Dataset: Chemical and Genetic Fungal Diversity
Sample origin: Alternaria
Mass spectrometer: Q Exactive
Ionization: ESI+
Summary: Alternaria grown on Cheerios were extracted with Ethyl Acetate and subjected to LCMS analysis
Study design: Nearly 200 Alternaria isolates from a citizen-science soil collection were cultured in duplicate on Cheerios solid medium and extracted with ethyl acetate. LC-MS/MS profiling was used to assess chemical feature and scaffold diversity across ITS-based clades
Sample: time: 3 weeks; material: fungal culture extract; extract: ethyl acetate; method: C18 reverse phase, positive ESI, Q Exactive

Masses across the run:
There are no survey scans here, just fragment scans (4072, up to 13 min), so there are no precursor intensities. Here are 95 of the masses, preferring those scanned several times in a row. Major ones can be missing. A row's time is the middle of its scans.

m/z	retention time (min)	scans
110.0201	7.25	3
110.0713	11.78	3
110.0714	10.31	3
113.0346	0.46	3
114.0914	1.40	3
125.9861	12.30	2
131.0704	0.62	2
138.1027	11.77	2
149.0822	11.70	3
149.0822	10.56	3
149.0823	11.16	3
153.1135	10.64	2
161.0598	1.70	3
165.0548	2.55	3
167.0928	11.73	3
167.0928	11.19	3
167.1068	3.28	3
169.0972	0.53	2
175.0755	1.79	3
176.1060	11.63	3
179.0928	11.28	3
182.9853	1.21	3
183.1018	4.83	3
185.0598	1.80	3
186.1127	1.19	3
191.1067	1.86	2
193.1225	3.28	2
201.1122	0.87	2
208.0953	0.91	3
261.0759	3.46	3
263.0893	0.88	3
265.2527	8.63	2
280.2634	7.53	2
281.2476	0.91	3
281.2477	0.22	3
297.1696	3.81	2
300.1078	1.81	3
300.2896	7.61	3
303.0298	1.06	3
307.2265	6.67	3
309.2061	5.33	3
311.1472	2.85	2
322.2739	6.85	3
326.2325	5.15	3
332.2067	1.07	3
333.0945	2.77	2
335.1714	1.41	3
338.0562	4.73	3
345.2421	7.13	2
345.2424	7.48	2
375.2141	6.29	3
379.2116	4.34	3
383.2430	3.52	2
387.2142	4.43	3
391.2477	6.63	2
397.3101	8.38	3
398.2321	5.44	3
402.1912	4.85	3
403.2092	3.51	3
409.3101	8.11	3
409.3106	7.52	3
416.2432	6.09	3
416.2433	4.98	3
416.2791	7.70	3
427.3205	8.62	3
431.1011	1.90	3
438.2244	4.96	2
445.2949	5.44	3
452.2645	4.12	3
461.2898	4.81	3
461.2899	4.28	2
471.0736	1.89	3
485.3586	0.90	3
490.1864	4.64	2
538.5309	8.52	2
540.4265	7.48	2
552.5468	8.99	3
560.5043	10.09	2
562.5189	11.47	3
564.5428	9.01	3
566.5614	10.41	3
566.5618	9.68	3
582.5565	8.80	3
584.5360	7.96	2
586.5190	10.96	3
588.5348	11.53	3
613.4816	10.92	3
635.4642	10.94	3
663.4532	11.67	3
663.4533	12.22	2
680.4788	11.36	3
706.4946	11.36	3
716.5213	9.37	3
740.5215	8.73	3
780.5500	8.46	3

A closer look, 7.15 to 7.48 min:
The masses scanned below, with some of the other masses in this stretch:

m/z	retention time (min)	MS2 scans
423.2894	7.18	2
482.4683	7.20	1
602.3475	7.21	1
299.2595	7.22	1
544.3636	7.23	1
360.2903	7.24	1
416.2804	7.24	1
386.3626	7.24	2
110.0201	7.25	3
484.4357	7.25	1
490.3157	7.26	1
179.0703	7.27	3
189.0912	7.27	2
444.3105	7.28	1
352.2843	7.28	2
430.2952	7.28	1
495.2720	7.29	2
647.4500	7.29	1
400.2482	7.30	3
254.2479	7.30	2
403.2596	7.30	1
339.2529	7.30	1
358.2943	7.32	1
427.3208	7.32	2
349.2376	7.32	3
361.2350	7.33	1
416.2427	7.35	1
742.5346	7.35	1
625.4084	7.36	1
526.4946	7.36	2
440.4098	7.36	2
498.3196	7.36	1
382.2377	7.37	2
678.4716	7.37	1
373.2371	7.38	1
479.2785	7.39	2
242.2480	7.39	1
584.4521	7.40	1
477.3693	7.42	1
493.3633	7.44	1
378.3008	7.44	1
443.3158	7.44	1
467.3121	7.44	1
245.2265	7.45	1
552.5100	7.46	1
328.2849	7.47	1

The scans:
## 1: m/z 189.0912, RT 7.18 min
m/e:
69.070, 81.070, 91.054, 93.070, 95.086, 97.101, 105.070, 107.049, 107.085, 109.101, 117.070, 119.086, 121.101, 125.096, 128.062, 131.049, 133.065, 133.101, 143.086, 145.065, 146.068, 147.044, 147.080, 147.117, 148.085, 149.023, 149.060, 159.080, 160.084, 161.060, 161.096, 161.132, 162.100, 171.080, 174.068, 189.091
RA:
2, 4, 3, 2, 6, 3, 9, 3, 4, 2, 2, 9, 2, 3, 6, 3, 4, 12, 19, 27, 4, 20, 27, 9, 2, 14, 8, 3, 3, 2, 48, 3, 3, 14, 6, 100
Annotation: The ion is C12H13O2+.
Annotated peaks: m/z 81.070 C6H9+ | m/z 91.054 C7H7+ | m/z 93.070 C7H9+ | m/z 105.070 C8H9+ | m/z 107.049 C7H7O+ | m/z 107.085 C8H11+ | m/z 117.070 C9H9+ | m/z 119.086 C9H11+ | m/z 128.062 C10H8+• | m/z 131.049 C9H7O+ | m/z 133.065 C9H9O+ | m/z 133.101 C10H13+ | m/z 143.086 C11H11+ | m/z 145.065 C10H9O+ | m/z 147.044 C9H7O2+ | m/z 147.080 C10H11O+ | m/z 149.060 C9H9O2+ | m/z 159.080 C11H11O+ | m/z 161.060 C10H9O2+ | m/z 161.096 C11H13O+ | m/z 171.080 C12H11O+ | m/z 174.068 C11H10O2+• | m/z 189.091 precursor

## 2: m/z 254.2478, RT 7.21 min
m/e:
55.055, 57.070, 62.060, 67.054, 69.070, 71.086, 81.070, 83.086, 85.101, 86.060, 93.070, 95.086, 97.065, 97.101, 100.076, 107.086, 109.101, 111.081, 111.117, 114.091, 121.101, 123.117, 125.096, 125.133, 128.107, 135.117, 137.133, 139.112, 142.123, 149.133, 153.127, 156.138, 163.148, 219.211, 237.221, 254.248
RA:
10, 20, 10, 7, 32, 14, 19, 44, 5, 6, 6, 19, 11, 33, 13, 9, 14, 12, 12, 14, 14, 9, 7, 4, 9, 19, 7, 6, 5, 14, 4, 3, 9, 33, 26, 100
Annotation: Likely formula C16H31NO ([M+H]+, ion C16H32NO+).
Annotated peaks: m/z 55.055 C4H7+ | m/z 57.070 C4H9+ | m/z 62.060 C2H8NO+ | m/z 67.054 C5H7+ | m/z 69.070 C5H9+ | m/z 71.086 C5H11+ | m/z 81.070 C6H9+ | m/z 83.086 C6H11+ | m/z 85.101 C6H13+ | m/z 86.060 C4H8NO+ | m/z 93.070 C7H9+ | m/z 95.086 C7H11+ | m/z 97.065 C6H9O+ | m/z 97.101 C7H13+ | m/z 100.076 C5H10NO+ | m/z 107.086 C8H11+ | m/z 109.101 C8H13+ | m/z 111.081 C7H11O+ | m/z 111.117 C8H15+ | m/z 114.091 C6H12NO+ | m/z 123.117 C9H15+ | m/z 125.096 C8H13O+ | m/z 125.133 C9H17+ | m/z 128.107 C7H14NO+ | m/z 135.117 C10H15+ | m/z 137.133 C10H17+ | m/z 139.112 C9H15O+ | m/z 142.123 C8H16NO+ | m/z 153.127 C10H17O+ | m/z 156.138 C9H18NO+ | m/z 219.211 C16H27+ | m/z 237.221 C16H29O+ | m/z 254.248 precursor

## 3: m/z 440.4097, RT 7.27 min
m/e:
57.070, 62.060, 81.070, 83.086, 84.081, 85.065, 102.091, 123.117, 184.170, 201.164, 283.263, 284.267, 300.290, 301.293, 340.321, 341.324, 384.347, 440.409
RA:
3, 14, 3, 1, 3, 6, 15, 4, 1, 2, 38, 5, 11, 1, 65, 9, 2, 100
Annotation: Likely formula C27H53NO3 ([M+H]+, ion C27H54NO3+). Class: Fatty Acyls.
Annotated peaks: m/z 57.070 C4H9+ | m/z 62.060 C2H8NO+ | m/z 84.081 C5H10N+ | m/z 85.065 C5H9O+ | m/z 102.091 C5H12NO+ | m/z 123.117 C9H15+ | m/z 283.263 C18H35O2+ | m/z 300.290 C18H38NO2+ | m/z 340.321 C21H42NO2+ | m/z 440.409 precursor
Ranked candidates for C27H53NO3 [M+H]+: 20% CCCCCCCCCCCCCCCC(=O)OCCN1C(C)(C)CC(O)CC1(C)C (in silico) | 80% something else

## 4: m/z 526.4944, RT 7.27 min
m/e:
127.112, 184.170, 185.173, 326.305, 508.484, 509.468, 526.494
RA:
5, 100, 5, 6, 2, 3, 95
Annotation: Likely formula C31H63N3O3 ([M+H]+, ion C31H64N3O3+).
Annotated peaks: m/z 127.112 C8H15O+ | m/z 184.170 C11H22NO+ | m/z 326.305 C20H40NO2+ | m/z 526.494 precursor
Ranked candidates for C31H63N3O3 [M+H]+: 6% CCCCCCCC(=O)NCCCNCCCCNC(=O)CCCCCCCCCCCCCCCO (in silico) | 4% CCCCCCCCCCCCCC(O)CC(=O)NCCCCNCCCNC(=O)CCCCCCC (in silico) | 90% something else

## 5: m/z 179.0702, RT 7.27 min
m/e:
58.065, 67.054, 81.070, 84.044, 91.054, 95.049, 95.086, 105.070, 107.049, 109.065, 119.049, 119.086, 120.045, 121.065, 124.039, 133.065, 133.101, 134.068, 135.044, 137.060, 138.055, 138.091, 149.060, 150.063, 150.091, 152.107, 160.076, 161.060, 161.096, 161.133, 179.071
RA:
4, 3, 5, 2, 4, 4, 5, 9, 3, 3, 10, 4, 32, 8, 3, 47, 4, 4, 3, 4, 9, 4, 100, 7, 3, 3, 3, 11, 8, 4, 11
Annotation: Likely formula C10H10O3 ([M+H]+, ion C10H11O3+).
Annotated peaks: m/z 81.070 C6H9+ | m/z 91.054 C7H7+ | m/z 95.049 C6H7O+ | m/z 95.086 C7H11+ | m/z 105.070 C8H9+ | m/z 119.049 C8H7O+ | m/z 121.065 C8H9O+ | m/z 133.065 C9H9O+ | m/z 137.060 C8H9O2+ | m/z 149.060 C9H9O2+ | m/z 161.060 C10H9O2+ | m/z 179.071 precursor

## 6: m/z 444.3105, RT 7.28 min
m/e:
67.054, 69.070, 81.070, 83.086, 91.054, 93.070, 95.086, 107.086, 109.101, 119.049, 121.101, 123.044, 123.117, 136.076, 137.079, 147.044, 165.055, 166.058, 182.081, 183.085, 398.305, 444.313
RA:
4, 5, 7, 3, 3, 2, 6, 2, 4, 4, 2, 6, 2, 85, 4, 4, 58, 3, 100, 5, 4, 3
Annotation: A weak lead: FA 18:2 amide of tyrosine, C27H41NO4, [M+H]+.
Annotated peaks: m/z 67.054 C5H7+ | m/z 69.070 C5H9+ | m/z 81.070 C6H9+ | m/z 95.086 C7H11+ | m/z 119.049 C8H7O+ | m/z 123.044 C7H7O2+ | m/z 136.076 C8H10NO+ | m/z 147.044 C9H7O2+ | m/z 165.055 C9H9O3+ | m/z 182.081 C9H12NO3+ | m/z 398.305 C26H40NO2+ | m/z 444.313 precursor

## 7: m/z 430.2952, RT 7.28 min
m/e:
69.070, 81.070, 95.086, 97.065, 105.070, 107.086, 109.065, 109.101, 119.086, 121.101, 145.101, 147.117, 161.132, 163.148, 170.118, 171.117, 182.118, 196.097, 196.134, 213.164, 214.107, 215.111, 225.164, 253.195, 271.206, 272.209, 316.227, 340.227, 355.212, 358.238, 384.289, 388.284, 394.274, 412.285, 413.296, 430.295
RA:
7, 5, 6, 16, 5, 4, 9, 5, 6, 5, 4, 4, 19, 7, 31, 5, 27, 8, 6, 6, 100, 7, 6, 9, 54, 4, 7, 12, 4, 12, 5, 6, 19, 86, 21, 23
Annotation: [M+H]+ of C26H39NO4; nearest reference CCC(C)c1c(O)c(C(=O)C2C3C(C)CC(C)CC3C=CC2C2(C)OC2C)c(O)n1C, or a close isomer.
Annotated peaks: m/z 69.070 C5H9+ | m/z 81.070 C6H9+ | m/z 95.086 C7H11+ | m/z 97.065 C6H9O+ | m/z 105.070 C8H9+ | m/z 107.086 C8H11+ | m/z 109.101 C8H13+ | m/z 119.086 C9H11+ | m/z 145.101 C11H13+ | m/z 147.117 C11H15+ | m/z 161.132 C12H17+ | m/z 163.148 C12H19+ | m/z 170.118 C9H16NO2+ | m/z 171.117 C13H15+ | m/z 182.118 C10H16NO2+ | m/z 196.097 C10H14NO3+ | m/z 196.134 C11H18NO2+ | m/z 213.164 C16H21+ | m/z 214.107 C10H16NO4+ | m/z 225.164 C17H21+ | m/z 316.227 C20H30NO2+ | m/z 340.227 C22H30NO2+ | m/z 358.238 C22H32NO3+ | m/z 384.289 C25H38NO2+ | m/z 388.284 C24H38NO3+ | m/z 394.274 C26H36NO2+ | m/z 412.285 C26H38NO3+ | m/z 430.295 precursor

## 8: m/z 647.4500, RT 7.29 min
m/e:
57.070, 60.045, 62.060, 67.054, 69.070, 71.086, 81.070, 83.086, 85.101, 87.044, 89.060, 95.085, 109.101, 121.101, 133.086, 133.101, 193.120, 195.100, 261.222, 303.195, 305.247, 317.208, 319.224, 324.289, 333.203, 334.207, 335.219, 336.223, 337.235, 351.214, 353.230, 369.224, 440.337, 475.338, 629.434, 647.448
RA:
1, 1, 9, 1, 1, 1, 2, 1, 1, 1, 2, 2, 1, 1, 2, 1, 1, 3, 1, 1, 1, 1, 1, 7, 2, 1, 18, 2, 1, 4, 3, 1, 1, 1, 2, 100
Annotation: Best ion formula, uncertain: C36H64NaO8+.
Annotated peaks: m/z 67.054 C5H7+ | m/z 69.070 C5H9+ | m/z 71.086 C5H11+ | m/z 81.070 C6H9+ | m/z 83.086 C6H11+ | m/z 87.044 C4H7O2+ | m/z 95.085 C7H11+ | m/z 109.101 C8H13+ | m/z 133.101 C10H13+ | m/z 195.100 C9H16NaO3+ | m/z 305.247 C20H33O2+ | m/z 317.208 C18H30NaO3+ | m/z 319.224 C18H32NaO3+ | m/z 333.203 C18H30NaO4+ | m/z 335.219 C18H32NaO4+ | m/z 337.235 C18H34NaO4+ | m/z 351.214 C18H32NaO5+ | m/z 353.230 C18H34NaO5+ | m/z 369.224 C18H34NaO6+ | m/z 475.338 C27H48NaO5+ | m/z 647.448 precursor

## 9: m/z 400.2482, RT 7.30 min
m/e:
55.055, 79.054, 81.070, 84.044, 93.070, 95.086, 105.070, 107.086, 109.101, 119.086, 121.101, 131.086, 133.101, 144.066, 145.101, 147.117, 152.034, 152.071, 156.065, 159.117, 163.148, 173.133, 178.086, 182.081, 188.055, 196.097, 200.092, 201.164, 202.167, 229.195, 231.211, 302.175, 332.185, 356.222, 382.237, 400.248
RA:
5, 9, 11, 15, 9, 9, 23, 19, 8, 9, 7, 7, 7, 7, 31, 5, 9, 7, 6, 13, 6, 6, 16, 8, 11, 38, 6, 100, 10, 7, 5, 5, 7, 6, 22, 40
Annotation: Altersetin, C24H33NO4, [M+H]+, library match (level 2). SMILES CC=CC=CC1C=CC2CC(C)CCC2C1(C)C(O)=C1C(=O)C(C(C)O)N=C1O The spectrum does not separate it from CC=CC=CC1C=CC2CC(C)CCC2C1(C)C(=O)c1c(O)[nH]c(C(C)O)c1O.
Annotated peaks: m/z 79.054 C6H7+ | m/z 81.070 C6H9+ | m/z 84.044 C4H6NO+ | m/z 93.070 C7H9+ | m/z 95.086 C7H11+ | m/z 105.070 C8H9+ | m/z 107.086 C8H11+ | m/z 109.101 C8H13+ | m/z 119.086 C9H11+ | m/z 131.086 C10H11+ | m/z 133.101 C10H13+ | m/z 145.101 C11H13+ | m/z 147.117 C11H15+ | m/z 152.034 C7H6NO3+ | m/z 152.071 C8H10NO2+ | m/z 156.065 C7H10NO3+ | m/z 159.117 C12H15+ | m/z 163.148 C12H19+ | m/z 173.133 C13H17+ | m/z 178.086 C10H12NO2+ | m/z 182.081 C9H12NO3+ | m/z 196.097 C10H14NO3+ | m/z 201.164 C15H21+ | m/z 302.175 C18H24NO3+ | m/z 332.185 C19H26NO4+ | m/z 382.237 C24H32NO3+ | m/z 400.248 precursor

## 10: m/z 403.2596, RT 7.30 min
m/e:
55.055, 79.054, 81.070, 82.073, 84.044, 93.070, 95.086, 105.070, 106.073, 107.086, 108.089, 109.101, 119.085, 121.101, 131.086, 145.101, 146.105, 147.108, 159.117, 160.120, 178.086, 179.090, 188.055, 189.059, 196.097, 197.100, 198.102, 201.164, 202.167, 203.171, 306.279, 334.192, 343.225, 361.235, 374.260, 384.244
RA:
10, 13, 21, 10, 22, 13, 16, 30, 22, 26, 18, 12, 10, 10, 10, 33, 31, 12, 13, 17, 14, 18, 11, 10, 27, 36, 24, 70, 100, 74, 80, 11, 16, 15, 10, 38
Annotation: Low-mass fragments fit 159.117 C12H15+, 145.101 C11H13+, 131.086 C10H11+, 119.085 C9H11+, 109.101 C8H13+, 107.086 C8H11+, 105.070 C8H9+, 95.086 C7H11+, 93.070 C7H9+, 84.044 C4H6NO+, 81.070 C6H9+, 79.054 C6H7+, 55.055 C4H7+. Possible markers: 84.044 (glutamate or glutamine fragment). Formula: undetermined. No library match.

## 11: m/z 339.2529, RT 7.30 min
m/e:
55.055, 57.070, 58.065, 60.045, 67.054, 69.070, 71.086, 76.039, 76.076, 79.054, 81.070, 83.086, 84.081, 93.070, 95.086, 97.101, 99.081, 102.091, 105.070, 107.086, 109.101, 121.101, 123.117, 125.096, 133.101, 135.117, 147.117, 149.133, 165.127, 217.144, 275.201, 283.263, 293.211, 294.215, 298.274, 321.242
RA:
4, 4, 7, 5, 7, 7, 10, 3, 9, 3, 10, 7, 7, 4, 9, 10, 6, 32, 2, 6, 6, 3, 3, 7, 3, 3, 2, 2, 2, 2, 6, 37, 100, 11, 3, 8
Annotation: A weak lead: FA 18:3;O2 ethyl ester, C20H34O4, [M+H]+.
Annotated peaks: m/z 55.055 C4H7+ | m/z 67.054 C5H7+ | m/z 69.070 C5H9+ | m/z 71.086 C5H11+ | m/z 81.070 C6H9+ | m/z 83.086 C6H11+ | m/z 95.086 C7H11+ | m/z 97.101 C7H13+ | m/z 99.081 C6H11O+ | m/z 107.086 C8H11+ | m/z 109.101 C8H13+ | m/z 125.096 C8H13O+ | m/z 275.201 C18H27O2+ | m/z 283.263 C18H35O2+ | m/z 293.211 C18H29O3+ | m/z 321.242 C20H33O3+

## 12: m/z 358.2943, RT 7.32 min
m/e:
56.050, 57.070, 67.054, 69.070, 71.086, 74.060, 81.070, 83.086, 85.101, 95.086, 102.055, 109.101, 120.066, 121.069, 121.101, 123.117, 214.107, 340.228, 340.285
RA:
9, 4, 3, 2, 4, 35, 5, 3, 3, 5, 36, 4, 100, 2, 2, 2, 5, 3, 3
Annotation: [M+H]+ of Thr-C16:0 (C20H39NO4); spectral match. CCCCCCCCCCCCCCCC(=O)NC(C(=O)O)C(C)O Could also be CCCCCCCCCCCCCCCC(=O)NC(CCO)C(=O)O.
Annotated peaks: m/z 56.050 C3H6N+ | m/z 57.070 C4H9+ | m/z 67.054 C5H7+ | m/z 69.070 C5H9+ | m/z 71.086 C5H11+ | m/z 74.060 C3H8NO+ | m/z 81.070 C6H9+ | m/z 83.086 C6H11+ | m/z 85.101 C6H13+ | m/z 95.086 C7H11+ | m/z 102.055 C4H8NO2+ | m/z 109.101 C8H13+ | m/z 120.066 C4H10NO3+ | m/z 123.117 C9H15+ | m/z 340.285 C20H38NO3+

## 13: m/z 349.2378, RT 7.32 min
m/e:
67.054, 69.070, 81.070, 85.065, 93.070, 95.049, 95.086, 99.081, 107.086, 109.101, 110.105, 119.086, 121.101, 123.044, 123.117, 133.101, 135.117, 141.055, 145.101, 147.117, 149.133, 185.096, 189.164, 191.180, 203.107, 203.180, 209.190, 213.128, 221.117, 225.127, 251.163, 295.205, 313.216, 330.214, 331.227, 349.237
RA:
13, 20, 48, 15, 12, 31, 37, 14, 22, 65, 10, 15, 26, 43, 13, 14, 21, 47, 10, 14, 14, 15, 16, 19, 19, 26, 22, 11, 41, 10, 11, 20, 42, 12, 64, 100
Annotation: The ion is C21H33O4+.
Annotated peaks: m/z 67.054 C5H7+ | m/z 69.070 C5H9+ | m/z 81.070 C6H9+ | m/z 85.065 C5H9O+ | m/z 93.070 C7H9+ | m/z 95.049 C6H7O+ | m/z 95.086 C7H11+ | m/z 99.081 C6H11O+ | m/z 107.086 C8H11+ | m/z 109.101 C8H13+ | m/z 119.086 C9H11+ | m/z 123.044 C7H7O2+ | m/z 123.117 C9H15+ | m/z 133.101 C10H13+ | m/z 135.117 C10H15+ | m/z 141.055 C7H9O3+ | m/z 145.101 C11H13+ | m/z 147.117 C11H15+ | m/z 149.133 C11H17+ | m/z 185.096 C13H13O+ | m/z 189.164 C14H21+ | m/z 191.180 C14H23+ | m/z 203.107 C13H15O2+ | m/z 203.180 C15H23+ | m/z 209.190 C14H25O+ | m/z 221.117 C13H17O3+ | m/z 251.163 C15H23O3+ | m/z 295.205 C21H27O+ | m/z 313.216 C21H29O2+ | m/z 331.227 C21H31O3+ | m/z 349.237 precursor

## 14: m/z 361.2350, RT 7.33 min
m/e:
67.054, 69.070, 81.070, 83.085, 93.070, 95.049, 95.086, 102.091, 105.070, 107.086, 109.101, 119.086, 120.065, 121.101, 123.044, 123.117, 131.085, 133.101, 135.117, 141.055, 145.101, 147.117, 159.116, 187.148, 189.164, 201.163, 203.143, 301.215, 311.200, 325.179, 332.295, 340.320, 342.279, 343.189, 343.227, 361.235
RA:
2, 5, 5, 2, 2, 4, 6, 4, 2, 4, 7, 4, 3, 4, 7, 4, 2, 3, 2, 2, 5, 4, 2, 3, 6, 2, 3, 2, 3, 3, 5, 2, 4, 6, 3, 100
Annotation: Elutes with scan 11, and the two masses fit one molecule, C20H34O4, as [M+H]+ there and [M+Na]+ here. That would make the ion C20H34NaO4+.
Annotated peaks: m/z 67.054 C5H7+ | m/z 69.070 C5H9+ | m/z 81.070 C6H9+ | m/z 83.085 C6H11+ | m/z 93.070 C7H9+ | m/z 95.049 C6H7O+ | m/z 95.086 C7H11+ | m/z 105.070 C8H9+ | m/z 107.086 C8H11+ | m/z 109.101 C8H13+ | m/z 119.086 C9H11+ | m/z 123.044 C7H7O2+ | m/z 123.117 C9H15+ | m/z 131.085 C10H11+ | m/z 133.101 C10H13+ | m/z 135.117 C10H15+ | m/z 141.055 C7H9O3+ | m/z 145.101 C11H13+ | m/z 147.117 C11H15+ | m/z 187.148 C14H19+ | m/z 189.164 C14H21+ | m/z 201.163 C15H21+ | m/z 203.143 C14H19O+ | m/z 301.215 C18H30NaO2+ | m/z 361.235 precursor

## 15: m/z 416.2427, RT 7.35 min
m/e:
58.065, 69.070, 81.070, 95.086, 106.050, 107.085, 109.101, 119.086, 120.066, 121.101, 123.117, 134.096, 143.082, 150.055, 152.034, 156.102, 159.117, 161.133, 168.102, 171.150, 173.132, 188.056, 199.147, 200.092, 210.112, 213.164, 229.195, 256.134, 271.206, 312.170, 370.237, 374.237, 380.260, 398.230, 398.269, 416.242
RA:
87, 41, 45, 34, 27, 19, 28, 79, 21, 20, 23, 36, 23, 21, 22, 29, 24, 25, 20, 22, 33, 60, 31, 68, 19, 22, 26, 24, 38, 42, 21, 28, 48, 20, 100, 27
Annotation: Likely formula C24H33NO5 ([M+H]+, ion C24H34NO5+).
Annotated peaks: m/z 58.065 C3H8N+ | m/z 69.070 C5H9+ | m/z 81.070 C6H9+ | m/z 95.086 C7H11+ | m/z 106.050 C3H8NO3+ | m/z 107.085 C8H11+ | m/z 109.101 C8H13+ | m/z 119.086 C9H11+ | m/z 120.066 C4H10NO3+ | m/z 123.117 C9H15+ | m/z 134.096 C9H12N+ | m/z 150.055 C8H8NO2+ | m/z 152.034 C7H6NO3+ | m/z 156.102 C8H14NO2+ | m/z 159.117 C12H15+ | m/z 161.133 C12H17+ | m/z 168.102 C9H14NO2+ | m/z 173.132 C13H17+ | m/z 188.056 C7H10NO5+ | m/z 199.147 C15H19+ | m/z 200.092 C9H14NO4+ | m/z 210.112 C11H16NO3+ | m/z 213.164 C16H21+ | m/z 229.195 C17H25+ | m/z 256.134 C16H18NO2+ | m/z 271.206 C19H27O+ | m/z 370.237 C23H32NO3+ | m/z 416.242 precursor

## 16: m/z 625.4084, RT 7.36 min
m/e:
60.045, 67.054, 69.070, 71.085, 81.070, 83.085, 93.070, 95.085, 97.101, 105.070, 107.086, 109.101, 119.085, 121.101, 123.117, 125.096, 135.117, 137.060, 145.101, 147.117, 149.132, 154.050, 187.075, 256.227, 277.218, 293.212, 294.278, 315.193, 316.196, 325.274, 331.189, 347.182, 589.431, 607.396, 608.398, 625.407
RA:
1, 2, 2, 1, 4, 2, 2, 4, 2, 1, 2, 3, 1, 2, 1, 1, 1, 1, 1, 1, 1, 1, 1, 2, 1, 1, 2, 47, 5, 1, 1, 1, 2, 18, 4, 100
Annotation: Likely formula C36H58O7 ([M+Na]+, ion C36H58NaO7+).
Annotated peaks: m/z 67.054 C5H7+ | m/z 69.070 C5H9+ | m/z 81.070 C6H9+ | m/z 95.085 C7H11+ | m/z 107.086 C8H11+ | m/z 109.101 C8H13+ | m/z 315.193 C18H28NaO3+ | m/z 607.396 C36H56NaO6+ | m/z 625.407 precursor

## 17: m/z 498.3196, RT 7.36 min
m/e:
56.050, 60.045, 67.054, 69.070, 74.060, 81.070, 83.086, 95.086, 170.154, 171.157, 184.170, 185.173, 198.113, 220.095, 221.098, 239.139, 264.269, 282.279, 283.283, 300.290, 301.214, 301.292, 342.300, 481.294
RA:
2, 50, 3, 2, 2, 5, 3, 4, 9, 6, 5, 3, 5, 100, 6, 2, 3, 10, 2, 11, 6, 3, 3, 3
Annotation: Low-mass fragments fit 170.154 C10H20NO+, 81.070 C6H9+, 60.045 C2H6NO+. Formula: undetermined. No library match.

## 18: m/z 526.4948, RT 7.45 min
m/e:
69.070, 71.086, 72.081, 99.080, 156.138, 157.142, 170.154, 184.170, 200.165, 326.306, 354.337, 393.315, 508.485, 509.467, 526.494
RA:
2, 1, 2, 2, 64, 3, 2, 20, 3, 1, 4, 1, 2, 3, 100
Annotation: Best ion formula, uncertain: C31H64N3O3+. This scan alone may not settle the call.
Annotated peaks: m/z 156.138 C9H18NO+ | m/z 184.170 C11H22NO+ | m/z 200.165 C11H22NO2+ | m/z 354.337 C22H44NO2+ | m/z 509.467 C31H61N2O3+ | m/z 526.494 precursor

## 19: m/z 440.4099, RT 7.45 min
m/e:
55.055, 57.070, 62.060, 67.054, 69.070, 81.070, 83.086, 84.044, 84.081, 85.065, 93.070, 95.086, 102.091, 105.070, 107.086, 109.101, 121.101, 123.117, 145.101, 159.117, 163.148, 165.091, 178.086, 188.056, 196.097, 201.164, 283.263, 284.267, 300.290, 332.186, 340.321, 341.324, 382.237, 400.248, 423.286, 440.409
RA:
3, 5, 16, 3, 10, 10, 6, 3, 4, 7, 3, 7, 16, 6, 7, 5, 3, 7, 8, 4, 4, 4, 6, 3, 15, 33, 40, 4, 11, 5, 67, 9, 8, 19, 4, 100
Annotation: Best ion formula, uncertain: C27H54NO3+.
Annotated peaks: m/z 55.055 C4H7+ | m/z 57.070 C4H9+ | m/z 62.060 C2H8NO+ | m/z 67.054 C5H7+ | m/z 69.070 C5H9+ | m/z 81.070 C6H9+ | m/z 83.086 C6H11+ | m/z 84.044 C4H6NO+ | m/z 84.081 C5H10N+ | m/z 85.065 C5H9O+ | m/z 93.070 C7H9+ | m/z 95.086 C7H11+ | m/z 102.091 C5H12NO+ | m/z 105.070 C8H9+ | m/z 107.086 C8H11+ | m/z 109.101 C8H13+ | m/z 123.117 C9H15+ | m/z 145.101 C11H13+ | m/z 159.117 C12H15+ | m/z 163.148 C12H19+ | m/z 165.091 C10H13O2+ | m/z 201.164 C15H21+ | m/z 283.263 C18H35O2+ | m/z 300.290 C18H38NO2+ | m/z 340.321 C21H42NO2+ | m/z 440.409 precursor
Ranked candidates for C27H53NO3 [M+H]+: 14% CCCCCCCCCCCCCCCC(=O)OCCN1C(C)(C)CC(O)CC1(C)C (in silico) | 86% something else

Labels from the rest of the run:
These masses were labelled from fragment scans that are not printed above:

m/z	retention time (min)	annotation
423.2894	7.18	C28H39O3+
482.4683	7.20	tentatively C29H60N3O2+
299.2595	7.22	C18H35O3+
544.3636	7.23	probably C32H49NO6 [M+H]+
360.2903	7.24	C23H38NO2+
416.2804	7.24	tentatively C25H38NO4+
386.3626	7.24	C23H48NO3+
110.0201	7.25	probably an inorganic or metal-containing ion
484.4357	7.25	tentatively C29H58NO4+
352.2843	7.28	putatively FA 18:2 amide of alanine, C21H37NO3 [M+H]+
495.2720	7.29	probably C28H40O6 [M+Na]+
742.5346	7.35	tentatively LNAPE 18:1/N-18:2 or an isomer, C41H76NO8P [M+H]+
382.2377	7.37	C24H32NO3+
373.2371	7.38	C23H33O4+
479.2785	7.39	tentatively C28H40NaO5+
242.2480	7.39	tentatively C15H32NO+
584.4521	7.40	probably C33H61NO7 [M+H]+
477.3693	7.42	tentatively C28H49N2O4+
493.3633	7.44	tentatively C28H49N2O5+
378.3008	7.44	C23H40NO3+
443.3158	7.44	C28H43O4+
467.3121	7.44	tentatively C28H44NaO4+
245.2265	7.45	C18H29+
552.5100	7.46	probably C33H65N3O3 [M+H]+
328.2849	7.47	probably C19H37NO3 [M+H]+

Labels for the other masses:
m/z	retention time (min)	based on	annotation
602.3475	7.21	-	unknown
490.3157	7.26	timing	probably [M+NH4]+ of the molecule that gives 495.2720 (C28H40O6)
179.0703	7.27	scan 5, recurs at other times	probably C10H10O3 [M+H]+ (perhaps background, or a peak's tail)
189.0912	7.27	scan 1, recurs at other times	C12H13O2+ (perhaps background, or a peak's tail)
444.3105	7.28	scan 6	tentatively FA 18:2 amide of tyrosine, C27H41NO4 [M+H]+
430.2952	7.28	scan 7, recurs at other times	tentatively CCC(C)c1c(O)c(C(=O)C2C3C(C)CC(C)CC3C=CC2C2(C)OC2C)c(O)n1C or an isomer, C26H39NO4 [M+H]+ (perhaps background, or a peak's tail)
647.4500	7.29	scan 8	tentatively C36H64NaO8+
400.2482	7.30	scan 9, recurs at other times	putatively Altersetin or an isomer, C24H33NO4 [M+H]+ (perhaps background, or a peak's tail)
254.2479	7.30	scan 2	probably C16H31NO [M+H]+
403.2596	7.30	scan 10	unknown
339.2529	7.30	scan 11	tentatively FA 18:3;O2 ethyl ester, C20H34O4 [M+H]+
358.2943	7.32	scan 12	putatively Thr-C16:0 or an isomer, C20H39NO4 [M+H]+
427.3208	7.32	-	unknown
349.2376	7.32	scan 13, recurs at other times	C21H33O4+ (perhaps background, or a peak's tail)
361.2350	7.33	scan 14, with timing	probably [M+Na]+ of the molecule that gives 339.2529 (tentatively FA 18:3;O2 ethyl ester)
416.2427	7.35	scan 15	probably C24H33NO5 [M+H]+
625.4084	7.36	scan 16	probably C36H58O7 [M+Na]+
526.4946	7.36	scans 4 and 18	probably C31H63N3O3 [M+H]+
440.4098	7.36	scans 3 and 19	probably C27H53NO3 [M+H]+
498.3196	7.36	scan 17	unknown
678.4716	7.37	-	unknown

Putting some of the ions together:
- At 7.29 min, 2 masses probably come from one molecule, C28H40O6: 495.2720 [M+Na]+ and 490.3157 [M+NH4]+.
- At 7.30 min, 2 masses probably come from one molecule, tentatively FA 18:3;O2 ethyl ester (C20H34O4): 339.2529 [M+H]+ and 361.2350 [M+Na]+.